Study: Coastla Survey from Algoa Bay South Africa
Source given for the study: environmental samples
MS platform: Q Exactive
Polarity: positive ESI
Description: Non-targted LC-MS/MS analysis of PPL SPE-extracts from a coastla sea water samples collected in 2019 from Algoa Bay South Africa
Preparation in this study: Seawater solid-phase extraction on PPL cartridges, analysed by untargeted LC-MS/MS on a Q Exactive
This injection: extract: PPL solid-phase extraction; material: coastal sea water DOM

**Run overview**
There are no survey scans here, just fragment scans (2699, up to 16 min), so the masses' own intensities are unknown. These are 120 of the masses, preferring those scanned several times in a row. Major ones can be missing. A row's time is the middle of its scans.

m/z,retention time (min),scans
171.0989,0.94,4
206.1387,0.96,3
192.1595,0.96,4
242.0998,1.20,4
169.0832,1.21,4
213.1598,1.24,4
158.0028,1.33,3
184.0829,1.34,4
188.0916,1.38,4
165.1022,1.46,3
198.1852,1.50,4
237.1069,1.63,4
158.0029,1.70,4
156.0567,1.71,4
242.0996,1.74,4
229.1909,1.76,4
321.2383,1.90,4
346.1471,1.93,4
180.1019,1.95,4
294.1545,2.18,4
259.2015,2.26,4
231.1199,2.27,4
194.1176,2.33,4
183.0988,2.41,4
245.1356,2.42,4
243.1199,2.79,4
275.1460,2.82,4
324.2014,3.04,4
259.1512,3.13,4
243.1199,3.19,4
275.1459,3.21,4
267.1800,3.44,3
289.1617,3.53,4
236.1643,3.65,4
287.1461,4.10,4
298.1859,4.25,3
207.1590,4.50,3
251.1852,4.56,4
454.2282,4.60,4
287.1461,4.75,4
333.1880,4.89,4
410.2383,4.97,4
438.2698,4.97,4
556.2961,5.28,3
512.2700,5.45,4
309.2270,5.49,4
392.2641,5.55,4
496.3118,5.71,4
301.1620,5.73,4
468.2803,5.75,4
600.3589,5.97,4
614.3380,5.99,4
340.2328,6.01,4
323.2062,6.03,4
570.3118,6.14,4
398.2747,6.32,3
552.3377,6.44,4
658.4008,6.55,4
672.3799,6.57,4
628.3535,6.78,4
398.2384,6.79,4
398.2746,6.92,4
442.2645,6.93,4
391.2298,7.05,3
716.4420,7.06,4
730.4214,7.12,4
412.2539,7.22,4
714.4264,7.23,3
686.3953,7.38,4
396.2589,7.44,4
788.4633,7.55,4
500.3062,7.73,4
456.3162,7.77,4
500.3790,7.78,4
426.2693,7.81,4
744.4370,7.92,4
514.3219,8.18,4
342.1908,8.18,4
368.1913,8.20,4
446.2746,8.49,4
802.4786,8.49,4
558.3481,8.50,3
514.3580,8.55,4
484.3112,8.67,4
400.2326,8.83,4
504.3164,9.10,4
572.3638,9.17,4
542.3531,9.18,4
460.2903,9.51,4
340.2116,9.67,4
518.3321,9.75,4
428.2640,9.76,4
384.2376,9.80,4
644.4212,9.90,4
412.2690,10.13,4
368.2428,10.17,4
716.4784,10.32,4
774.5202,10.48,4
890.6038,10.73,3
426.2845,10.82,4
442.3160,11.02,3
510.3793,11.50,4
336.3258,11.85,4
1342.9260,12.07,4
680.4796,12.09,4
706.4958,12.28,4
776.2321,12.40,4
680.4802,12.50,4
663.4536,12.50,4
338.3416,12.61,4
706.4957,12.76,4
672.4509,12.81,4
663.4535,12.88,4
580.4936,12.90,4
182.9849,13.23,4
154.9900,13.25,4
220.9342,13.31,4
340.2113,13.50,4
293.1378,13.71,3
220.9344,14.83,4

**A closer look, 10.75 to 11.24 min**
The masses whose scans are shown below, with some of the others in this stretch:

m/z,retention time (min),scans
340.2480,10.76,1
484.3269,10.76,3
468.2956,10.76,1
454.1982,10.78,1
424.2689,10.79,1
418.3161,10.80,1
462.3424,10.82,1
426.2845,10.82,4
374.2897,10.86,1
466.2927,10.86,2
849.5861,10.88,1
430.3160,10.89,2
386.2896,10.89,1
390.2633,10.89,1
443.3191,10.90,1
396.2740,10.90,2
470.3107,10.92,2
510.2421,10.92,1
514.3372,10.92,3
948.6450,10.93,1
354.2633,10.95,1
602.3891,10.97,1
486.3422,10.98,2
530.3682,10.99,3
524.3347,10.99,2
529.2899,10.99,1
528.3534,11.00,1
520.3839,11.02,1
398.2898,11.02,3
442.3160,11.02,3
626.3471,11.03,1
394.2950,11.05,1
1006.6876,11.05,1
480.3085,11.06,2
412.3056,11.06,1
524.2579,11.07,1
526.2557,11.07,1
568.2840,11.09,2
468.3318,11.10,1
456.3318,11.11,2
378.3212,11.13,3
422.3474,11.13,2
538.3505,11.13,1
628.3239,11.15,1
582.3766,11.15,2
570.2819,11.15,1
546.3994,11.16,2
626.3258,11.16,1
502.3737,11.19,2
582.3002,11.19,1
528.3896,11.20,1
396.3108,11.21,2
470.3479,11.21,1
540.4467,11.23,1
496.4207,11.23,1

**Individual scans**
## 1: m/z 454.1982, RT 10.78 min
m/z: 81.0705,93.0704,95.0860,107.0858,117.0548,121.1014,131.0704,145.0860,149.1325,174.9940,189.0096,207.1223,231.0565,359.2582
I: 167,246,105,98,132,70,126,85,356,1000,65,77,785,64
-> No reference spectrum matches. Tentative formulas, best first: C19H33N3NaO6S+ 0.30. By mass alone: 149.1325 C11H17+, 145.0860 C7H13O3+, 131.0704 C6H11O3+, 121.1014 C9H13+, 117.0548 C5H9O3+, 107.0858 C8H11+, 95.0860 C7H11+, 93.0704 C7H9+, 81.0705 C6H9+.

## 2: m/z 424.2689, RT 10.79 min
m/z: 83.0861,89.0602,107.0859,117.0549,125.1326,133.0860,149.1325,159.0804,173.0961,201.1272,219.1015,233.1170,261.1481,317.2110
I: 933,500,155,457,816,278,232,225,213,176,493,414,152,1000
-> C23H38NO6+; most likely C23H34O6 as [M+NH4]+. No structure assigned. Estimated probability 0.86.
Peaks:
83.0861 C6H11+
107.0859 C8H11+
117.0549 C5H9O3+
125.1326 C9H17+
149.1325 C11H17+
159.0804 C11H11O+
173.0961 C12H13O+
201.1272 C14H17O+
219.1015 C13H15O3+
233.1170 C14H17O3+
261.1481 C16H21O3+
317.2110 C20H29O3+

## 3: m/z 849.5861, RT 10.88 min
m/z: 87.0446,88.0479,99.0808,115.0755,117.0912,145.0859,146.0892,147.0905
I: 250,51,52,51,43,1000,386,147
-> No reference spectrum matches. Formula: undetermined. By mass alone: 145.0859 C7H13O3+, 115.0755 C6H11O2+, 99.0808 C6H11O+, 87.0446 C4H7O2+.

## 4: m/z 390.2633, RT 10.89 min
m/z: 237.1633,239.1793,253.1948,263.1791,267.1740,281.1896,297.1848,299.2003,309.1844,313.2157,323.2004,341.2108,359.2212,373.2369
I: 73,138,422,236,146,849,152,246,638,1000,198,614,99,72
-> C23H36NO4+; most likely C23H32O4 as [M+NH4]+. No structure assigned. Estimated probability 0.95.
Peaks:
239.1793 C18H23+
253.1948 C19H25+
263.1791 C20H23+
281.1896 C20H25O+
297.1848 C20H25O2+
299.2003 C20H27O2+ (C3H9NO2 lost)
323.2004 C22H27O2+
341.2108 C22H29O3+
373.2369 C23H33O4+ (NH3 lost)

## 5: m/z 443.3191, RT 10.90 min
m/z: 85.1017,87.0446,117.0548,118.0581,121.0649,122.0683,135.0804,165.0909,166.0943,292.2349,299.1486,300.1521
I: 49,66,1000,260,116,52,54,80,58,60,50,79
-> Best ion formula, uncertain: C24H44NO6+. The selected precursor is its M+1 isotope peak. Estimated probability 0.68.

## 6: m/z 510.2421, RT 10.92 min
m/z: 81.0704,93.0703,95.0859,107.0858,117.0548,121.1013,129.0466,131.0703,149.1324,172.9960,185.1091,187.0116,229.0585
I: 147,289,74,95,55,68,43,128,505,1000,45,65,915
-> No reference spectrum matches. Formula: undetermined. By mass alone: 149.1324 C11H17+, 131.0703 C6H11O3+, 121.1013 C9H13+, 117.0548 C5H9O3+, 107.0858 C8H11+, 95.0859 C7H11+, 93.0703 C7H9+, 81.0704 C6H9+.

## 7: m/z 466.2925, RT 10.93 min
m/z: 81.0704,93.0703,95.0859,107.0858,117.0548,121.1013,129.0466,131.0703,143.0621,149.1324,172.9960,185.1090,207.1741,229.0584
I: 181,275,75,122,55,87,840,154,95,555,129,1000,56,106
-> Best ion formula, uncertain: C24H45KNO5+. Another ion of the same compound would help confirm this. Some main peaks are unassigned, so the spectrum may be mixed.

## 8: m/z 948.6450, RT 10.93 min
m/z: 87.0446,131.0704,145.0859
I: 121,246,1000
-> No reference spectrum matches. Formula: undetermined. By mass alone: 145.0859 C7H13O3+, 131.0704 C6H11O3+, 87.0446 C4H7O2+.

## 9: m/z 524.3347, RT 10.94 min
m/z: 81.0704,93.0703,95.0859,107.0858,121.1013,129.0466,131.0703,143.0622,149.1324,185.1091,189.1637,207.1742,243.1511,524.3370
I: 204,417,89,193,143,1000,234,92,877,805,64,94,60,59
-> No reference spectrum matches. Tentative formulas, best first: C25H51NO8P+ 0.54. If right, neutral C25H50NO8P, [M+H]+. If C25H51NO8P+: peaks explained: 207.1742 C14H23O+, 189.1637 C14H21+, 149.1324 C11H17+, 131.0703 C6H11O3+, 121.1013 C9H13+, 107.0858 C8H11+, 95.0859 C7H11+, 93.0703 C7H9+, 81.0704 C6H9+.

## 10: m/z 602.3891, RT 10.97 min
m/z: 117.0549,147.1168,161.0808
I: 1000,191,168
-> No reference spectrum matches. Tentative formulas, best first: C31H56NO10+ 0.81. If C31H56NO10+: assigned ions: 161.0808 C7H13O4+, 147.1168 C11H15+, 117.0549 C5H9O3+.

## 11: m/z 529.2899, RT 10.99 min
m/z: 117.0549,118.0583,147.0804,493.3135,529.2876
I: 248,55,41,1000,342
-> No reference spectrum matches. Formula: undetermined. Neutral losses: HCl to 493.3135. By mass alone: 117.0549 C5H9O3+.

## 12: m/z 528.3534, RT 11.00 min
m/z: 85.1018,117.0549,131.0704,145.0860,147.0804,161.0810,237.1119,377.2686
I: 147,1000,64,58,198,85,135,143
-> Best ion formula, uncertain: C28H50NO8+. Estimated probability 0.57.
Peaks:
85.1018 C6H13+
117.0549 C5H9O3+
131.0704 C6H11O3+
145.0860 C7H13O3+
147.0804 C10H11O+
161.0810 C7H13O4+
237.1119 C13H17O4+
377.2686 C23H37O4+

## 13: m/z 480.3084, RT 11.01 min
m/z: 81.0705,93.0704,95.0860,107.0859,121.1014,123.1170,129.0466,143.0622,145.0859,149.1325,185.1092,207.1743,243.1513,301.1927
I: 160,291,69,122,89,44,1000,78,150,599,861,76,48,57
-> C24H47ClNO6+; most likely C24H43ClO6 as [M+NH4]+. No structure assigned. Estimated probability 0.82.
Peaks:
81.0705 C6H9+
93.0704 C7H9+
95.0860 C7H11+
107.0859 C8H11+
121.1014 C9H13+
123.1170 C9H15+
129.0466 C7H10Cl+
143.0622 C8H12Cl+
145.0859 C7H13O3+
149.1325 C11H17+
185.1092 C11H18Cl+
207.1743 C14H23O+
243.1513 C14H24ClO+
301.1927 C17H30ClO2+

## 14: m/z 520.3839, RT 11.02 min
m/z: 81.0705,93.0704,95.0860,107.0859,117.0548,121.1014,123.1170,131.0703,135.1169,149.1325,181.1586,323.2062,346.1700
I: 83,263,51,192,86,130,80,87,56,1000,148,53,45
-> Best ion formula, uncertain: C27H54NO8+. Estimated probability 0.52.
Peaks:
81.0705 C6H9+
93.0704 C7H9+
95.0860 C7H11+
107.0859 C8H11+
117.0548 C5H9O3+
121.1014 C9H13+
123.1170 C9H15+
131.0703 C6H11O3+
135.1169 C10H15+
149.1325 C11H17+
181.1586 C12H21O+
323.2062 C15H31O7+

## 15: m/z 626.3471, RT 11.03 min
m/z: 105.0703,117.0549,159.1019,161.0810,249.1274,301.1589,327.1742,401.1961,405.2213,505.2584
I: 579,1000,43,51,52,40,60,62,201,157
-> Best ion formula, uncertain: C39H48NO6+. Estimated probability 0.72.
Peaks:
105.0703 C8H9+
117.0549 C5H9O3+
159.1019 C8H15O3+
161.0810 C7H13O4+
249.1274 C18H17O+
301.1589 C22H21O+
327.1742 C24H23O+
401.1961 C23H29O6+
405.2213 C30H29O+
505.2584 C31H37O6+

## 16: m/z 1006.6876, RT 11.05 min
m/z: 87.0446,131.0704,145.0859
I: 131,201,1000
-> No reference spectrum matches. Formula: undetermined. By mass alone: 145.0859 C7H13O3+, 131.0704 C6H11O3+, 87.0446 C4H7O2+.

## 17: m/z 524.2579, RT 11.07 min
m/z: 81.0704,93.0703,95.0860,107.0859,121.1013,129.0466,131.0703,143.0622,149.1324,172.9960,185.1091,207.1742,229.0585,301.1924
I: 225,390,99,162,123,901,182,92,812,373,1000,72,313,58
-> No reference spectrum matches. Formula: undetermined. By mass alone: 149.1324 C11H17+, 131.0703 C6H11O3+, 121.1013 C9H13+, 107.0859 C8H11+, 95.0860 C7H11+, 93.0703 C7H9+, 81.0704 C6H9+.

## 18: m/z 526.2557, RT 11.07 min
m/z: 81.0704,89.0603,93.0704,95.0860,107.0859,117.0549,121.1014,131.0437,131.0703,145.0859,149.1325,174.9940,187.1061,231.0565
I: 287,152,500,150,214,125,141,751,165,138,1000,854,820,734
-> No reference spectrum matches. Formula: undetermined. By mass alone: 149.1325 C11H17+, 145.0859 C7H13O3+, 131.0703 C6H11O3+, 121.1014 C9H13+, 117.0549 C5H9O3+, 107.0859 C8H11+, 95.0860 C7H11+, 93.0704 C7H9+, 89.0603 C4H9O2+, 81.0704 C6H9+. Possible markers: 89.0603 (polyethylene glycol unit).

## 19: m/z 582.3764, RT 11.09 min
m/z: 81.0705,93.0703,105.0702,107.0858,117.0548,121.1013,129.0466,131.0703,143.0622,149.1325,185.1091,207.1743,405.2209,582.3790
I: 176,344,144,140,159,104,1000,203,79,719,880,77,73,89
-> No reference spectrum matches. Tentative formulas, best first: C28H57NO9P+ 0.83. If right, neutral C28H56NO9P, [M+H]+. If C28H57NO9P+: assigned ions: 207.1743 C14H23O+, 149.1325 C11H17+, 131.0703 C6H11O3+, 121.1013 C9H13+, 117.0548 C5H9O3+, 107.0858 C8H11+, 105.0702 C8H9+, 93.0703 C7H9+, 81.0705 C6H9+.

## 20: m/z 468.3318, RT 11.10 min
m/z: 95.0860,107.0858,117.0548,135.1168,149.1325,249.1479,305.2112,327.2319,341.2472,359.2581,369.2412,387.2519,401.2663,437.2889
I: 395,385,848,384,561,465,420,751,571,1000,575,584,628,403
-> C26H46NO6+; most likely C26H42O6 as [M+NH4]+. No structure assigned. Estimated probability 0.72.
Peaks:
95.0860 C7H11+
107.0858 C8H11+
117.0548 C5H9O3+
135.1168 C10H15+
149.1325 C11H17+
305.2112 C19H29O3+
341.2472 C23H33O2+
359.2581 C23H35O3+

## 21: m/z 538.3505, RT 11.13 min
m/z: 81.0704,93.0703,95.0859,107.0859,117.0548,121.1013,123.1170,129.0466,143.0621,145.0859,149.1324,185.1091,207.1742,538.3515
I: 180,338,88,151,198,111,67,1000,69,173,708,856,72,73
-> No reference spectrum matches. Tentative formulas, best first: C26H53NO8P+ 0.46. By mass alone: 149.1324 C11H17+, 145.0859 C7H13O3+, 123.1170 C9H15+, 121.1013 C9H13+, 117.0548 C5H9O3+, 107.0859 C8H11+, 95.0859 C7H11+, 93.0703 C7H9+, 81.0704 C6H9+.

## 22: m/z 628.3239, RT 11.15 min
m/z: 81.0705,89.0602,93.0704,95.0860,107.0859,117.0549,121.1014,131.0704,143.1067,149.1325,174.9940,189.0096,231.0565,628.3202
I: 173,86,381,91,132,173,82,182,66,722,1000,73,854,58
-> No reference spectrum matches. Tentative formulas, best first: C34H50N3O4S2+ 0.15. By mass alone: 149.1325 C11H17+, 143.1067 C8H15O2+, 131.0704 C6H11O3+, 121.1014 C9H13+, 117.0549 C5H9O3+, 107.0859 C8H11+, 95.0860 C7H11+, 93.0704 C7H9+, 89.0602 C4H9O2+, 81.0705 C6H9+.

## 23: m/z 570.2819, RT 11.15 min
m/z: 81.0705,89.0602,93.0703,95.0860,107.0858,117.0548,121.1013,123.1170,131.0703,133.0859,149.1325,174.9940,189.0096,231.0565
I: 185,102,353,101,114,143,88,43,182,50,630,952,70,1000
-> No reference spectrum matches. Formula: undetermined. By mass alone: 149.1325 C11H17+, 131.0703 C6H11O3+, 121.1013 C9H13+, 117.0548 C5H9O3+, 107.0858 C8H11+, 95.0860 C7H11+, 93.0703 C7H9+, 89.0602 C4H9O2+, 81.0705 C6H9+.

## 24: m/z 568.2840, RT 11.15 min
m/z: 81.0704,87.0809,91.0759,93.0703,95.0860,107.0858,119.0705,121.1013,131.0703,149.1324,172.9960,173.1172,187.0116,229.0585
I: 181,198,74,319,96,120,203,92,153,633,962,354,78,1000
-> Best ion formula, uncertain: C26H51BrNO7+. Estimated probability 0.75.
Peaks:
81.0704 C6H9+
87.0809 C5H11O+
91.0759 C4H11O2+
93.0703 C7H9+
95.0860 C7H11+
107.0858 C8H11+
119.0705 C5H11O3+
121.1013 C9H13+
131.0703 C6H11O3+
149.1324 C11H17+
172.9960 C7H10Br+
173.1172 C9H17O3+
187.0116 C8H12Br+
229.0585 C11H18Br+

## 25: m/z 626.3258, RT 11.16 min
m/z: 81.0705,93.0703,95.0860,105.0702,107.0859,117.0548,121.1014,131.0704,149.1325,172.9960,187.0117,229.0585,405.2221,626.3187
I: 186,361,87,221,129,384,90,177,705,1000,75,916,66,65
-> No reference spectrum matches. Tentative formulas, best first: C34H48N3O6S+ 0.33. By mass alone: 149.1325 C11H17+, 131.0704 C6H11O3+, 121.1014 C9H13+, 117.0548 C5H9O3+, 107.0859 C8H11+, 105.0702 C8H9+, 95.0860 C7H11+, 93.0703 C7H9+, 81.0705 C6H9+.

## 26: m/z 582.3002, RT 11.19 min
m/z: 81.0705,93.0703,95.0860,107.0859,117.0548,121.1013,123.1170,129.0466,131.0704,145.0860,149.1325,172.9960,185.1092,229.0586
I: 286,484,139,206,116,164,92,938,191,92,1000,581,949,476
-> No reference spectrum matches. Formula: undetermined. By mass alone: 149.1325 C11H17+, 145.0860 C7H13O3+, 131.0704 C6H11O3+, 123.1170 C9H15+, 121.1013 C9H13+, 117.0548 C5H9O3+, 107.0859 C8H11+, 95.0860 C7H11+, 93.0703 C7H9+, 81.0705 C6H9+.

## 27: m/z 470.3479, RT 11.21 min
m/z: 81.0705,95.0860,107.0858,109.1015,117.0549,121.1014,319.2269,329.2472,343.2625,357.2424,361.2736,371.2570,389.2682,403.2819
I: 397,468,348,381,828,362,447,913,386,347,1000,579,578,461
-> Best ion formula, uncertain: C26H48NO6+. Another ion of the same compound would help confirm this. Estimated probability 0.59.
Peaks:
81.0705 C6H9+
95.0860 C7H11+
107.0858 C8H11+
109.1015 C8H13+
117.0549 C5H9O3+
121.1014 C9H13+
357.2424 C23H33O3+
361.2736 C23H37O3+
389.2682 C24H37O4+

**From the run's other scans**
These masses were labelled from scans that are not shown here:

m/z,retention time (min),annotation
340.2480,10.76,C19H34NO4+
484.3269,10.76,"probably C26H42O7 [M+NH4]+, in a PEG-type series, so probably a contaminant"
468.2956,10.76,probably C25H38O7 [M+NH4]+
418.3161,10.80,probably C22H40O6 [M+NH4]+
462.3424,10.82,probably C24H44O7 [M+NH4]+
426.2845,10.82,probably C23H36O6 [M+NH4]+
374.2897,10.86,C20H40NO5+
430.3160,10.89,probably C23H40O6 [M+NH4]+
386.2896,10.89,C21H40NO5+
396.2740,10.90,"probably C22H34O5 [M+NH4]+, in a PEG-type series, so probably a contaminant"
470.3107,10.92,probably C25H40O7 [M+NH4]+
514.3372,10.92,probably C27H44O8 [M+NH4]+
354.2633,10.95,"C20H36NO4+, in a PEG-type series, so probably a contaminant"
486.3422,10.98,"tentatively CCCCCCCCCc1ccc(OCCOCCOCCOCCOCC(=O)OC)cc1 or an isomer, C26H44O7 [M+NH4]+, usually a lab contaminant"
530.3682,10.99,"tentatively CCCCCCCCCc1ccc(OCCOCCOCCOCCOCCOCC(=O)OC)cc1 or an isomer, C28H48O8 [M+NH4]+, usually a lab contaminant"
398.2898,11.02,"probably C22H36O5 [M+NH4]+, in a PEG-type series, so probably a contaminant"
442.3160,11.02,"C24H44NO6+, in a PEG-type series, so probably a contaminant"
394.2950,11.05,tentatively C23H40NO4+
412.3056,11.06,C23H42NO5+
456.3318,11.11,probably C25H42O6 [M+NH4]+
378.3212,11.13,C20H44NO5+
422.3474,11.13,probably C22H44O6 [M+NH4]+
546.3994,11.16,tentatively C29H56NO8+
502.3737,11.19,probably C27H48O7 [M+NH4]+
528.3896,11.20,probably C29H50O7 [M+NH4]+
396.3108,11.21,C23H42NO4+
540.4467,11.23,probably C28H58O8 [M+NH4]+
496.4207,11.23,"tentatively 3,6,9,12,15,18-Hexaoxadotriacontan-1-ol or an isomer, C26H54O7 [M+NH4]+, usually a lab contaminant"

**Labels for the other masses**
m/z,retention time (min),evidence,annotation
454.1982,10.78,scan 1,unlabelled
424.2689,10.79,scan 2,probably C23H34O6 [M+NH4]+
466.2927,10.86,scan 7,tentatively C24H45KNO5+ (the spectrum may be mixed)
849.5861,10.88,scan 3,unlabelled
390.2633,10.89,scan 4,probably C23H32O4 [M+NH4]+
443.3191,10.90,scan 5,perhaps an isotope peak of C24H44NO6+
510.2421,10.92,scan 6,unlabelled
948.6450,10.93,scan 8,unlabelled
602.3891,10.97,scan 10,unlabelled
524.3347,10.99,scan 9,unlabelled
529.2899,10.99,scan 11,unlabelled
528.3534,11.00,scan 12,"tentatively C28H50NO8+, in a PEG-type series, so probably a contaminant"
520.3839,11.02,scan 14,tentatively C27H54NO8+
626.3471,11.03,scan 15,tentatively C39H48NO6+
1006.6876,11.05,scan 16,unlabelled
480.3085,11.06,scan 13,probably C24H43ClO6 [M+NH4]+
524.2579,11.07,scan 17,unlabelled
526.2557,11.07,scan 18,unlabelled
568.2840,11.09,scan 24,tentatively C26H51BrNO7+
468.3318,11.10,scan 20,probably C26H42O6 [M+NH4]+
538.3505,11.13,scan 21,unlabelled
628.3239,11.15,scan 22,unlabelled
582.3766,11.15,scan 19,unlabelled
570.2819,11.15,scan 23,unlabelled
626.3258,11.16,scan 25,unlabelled
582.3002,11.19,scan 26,unlabelled
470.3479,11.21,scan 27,tentatively C26H48NO6+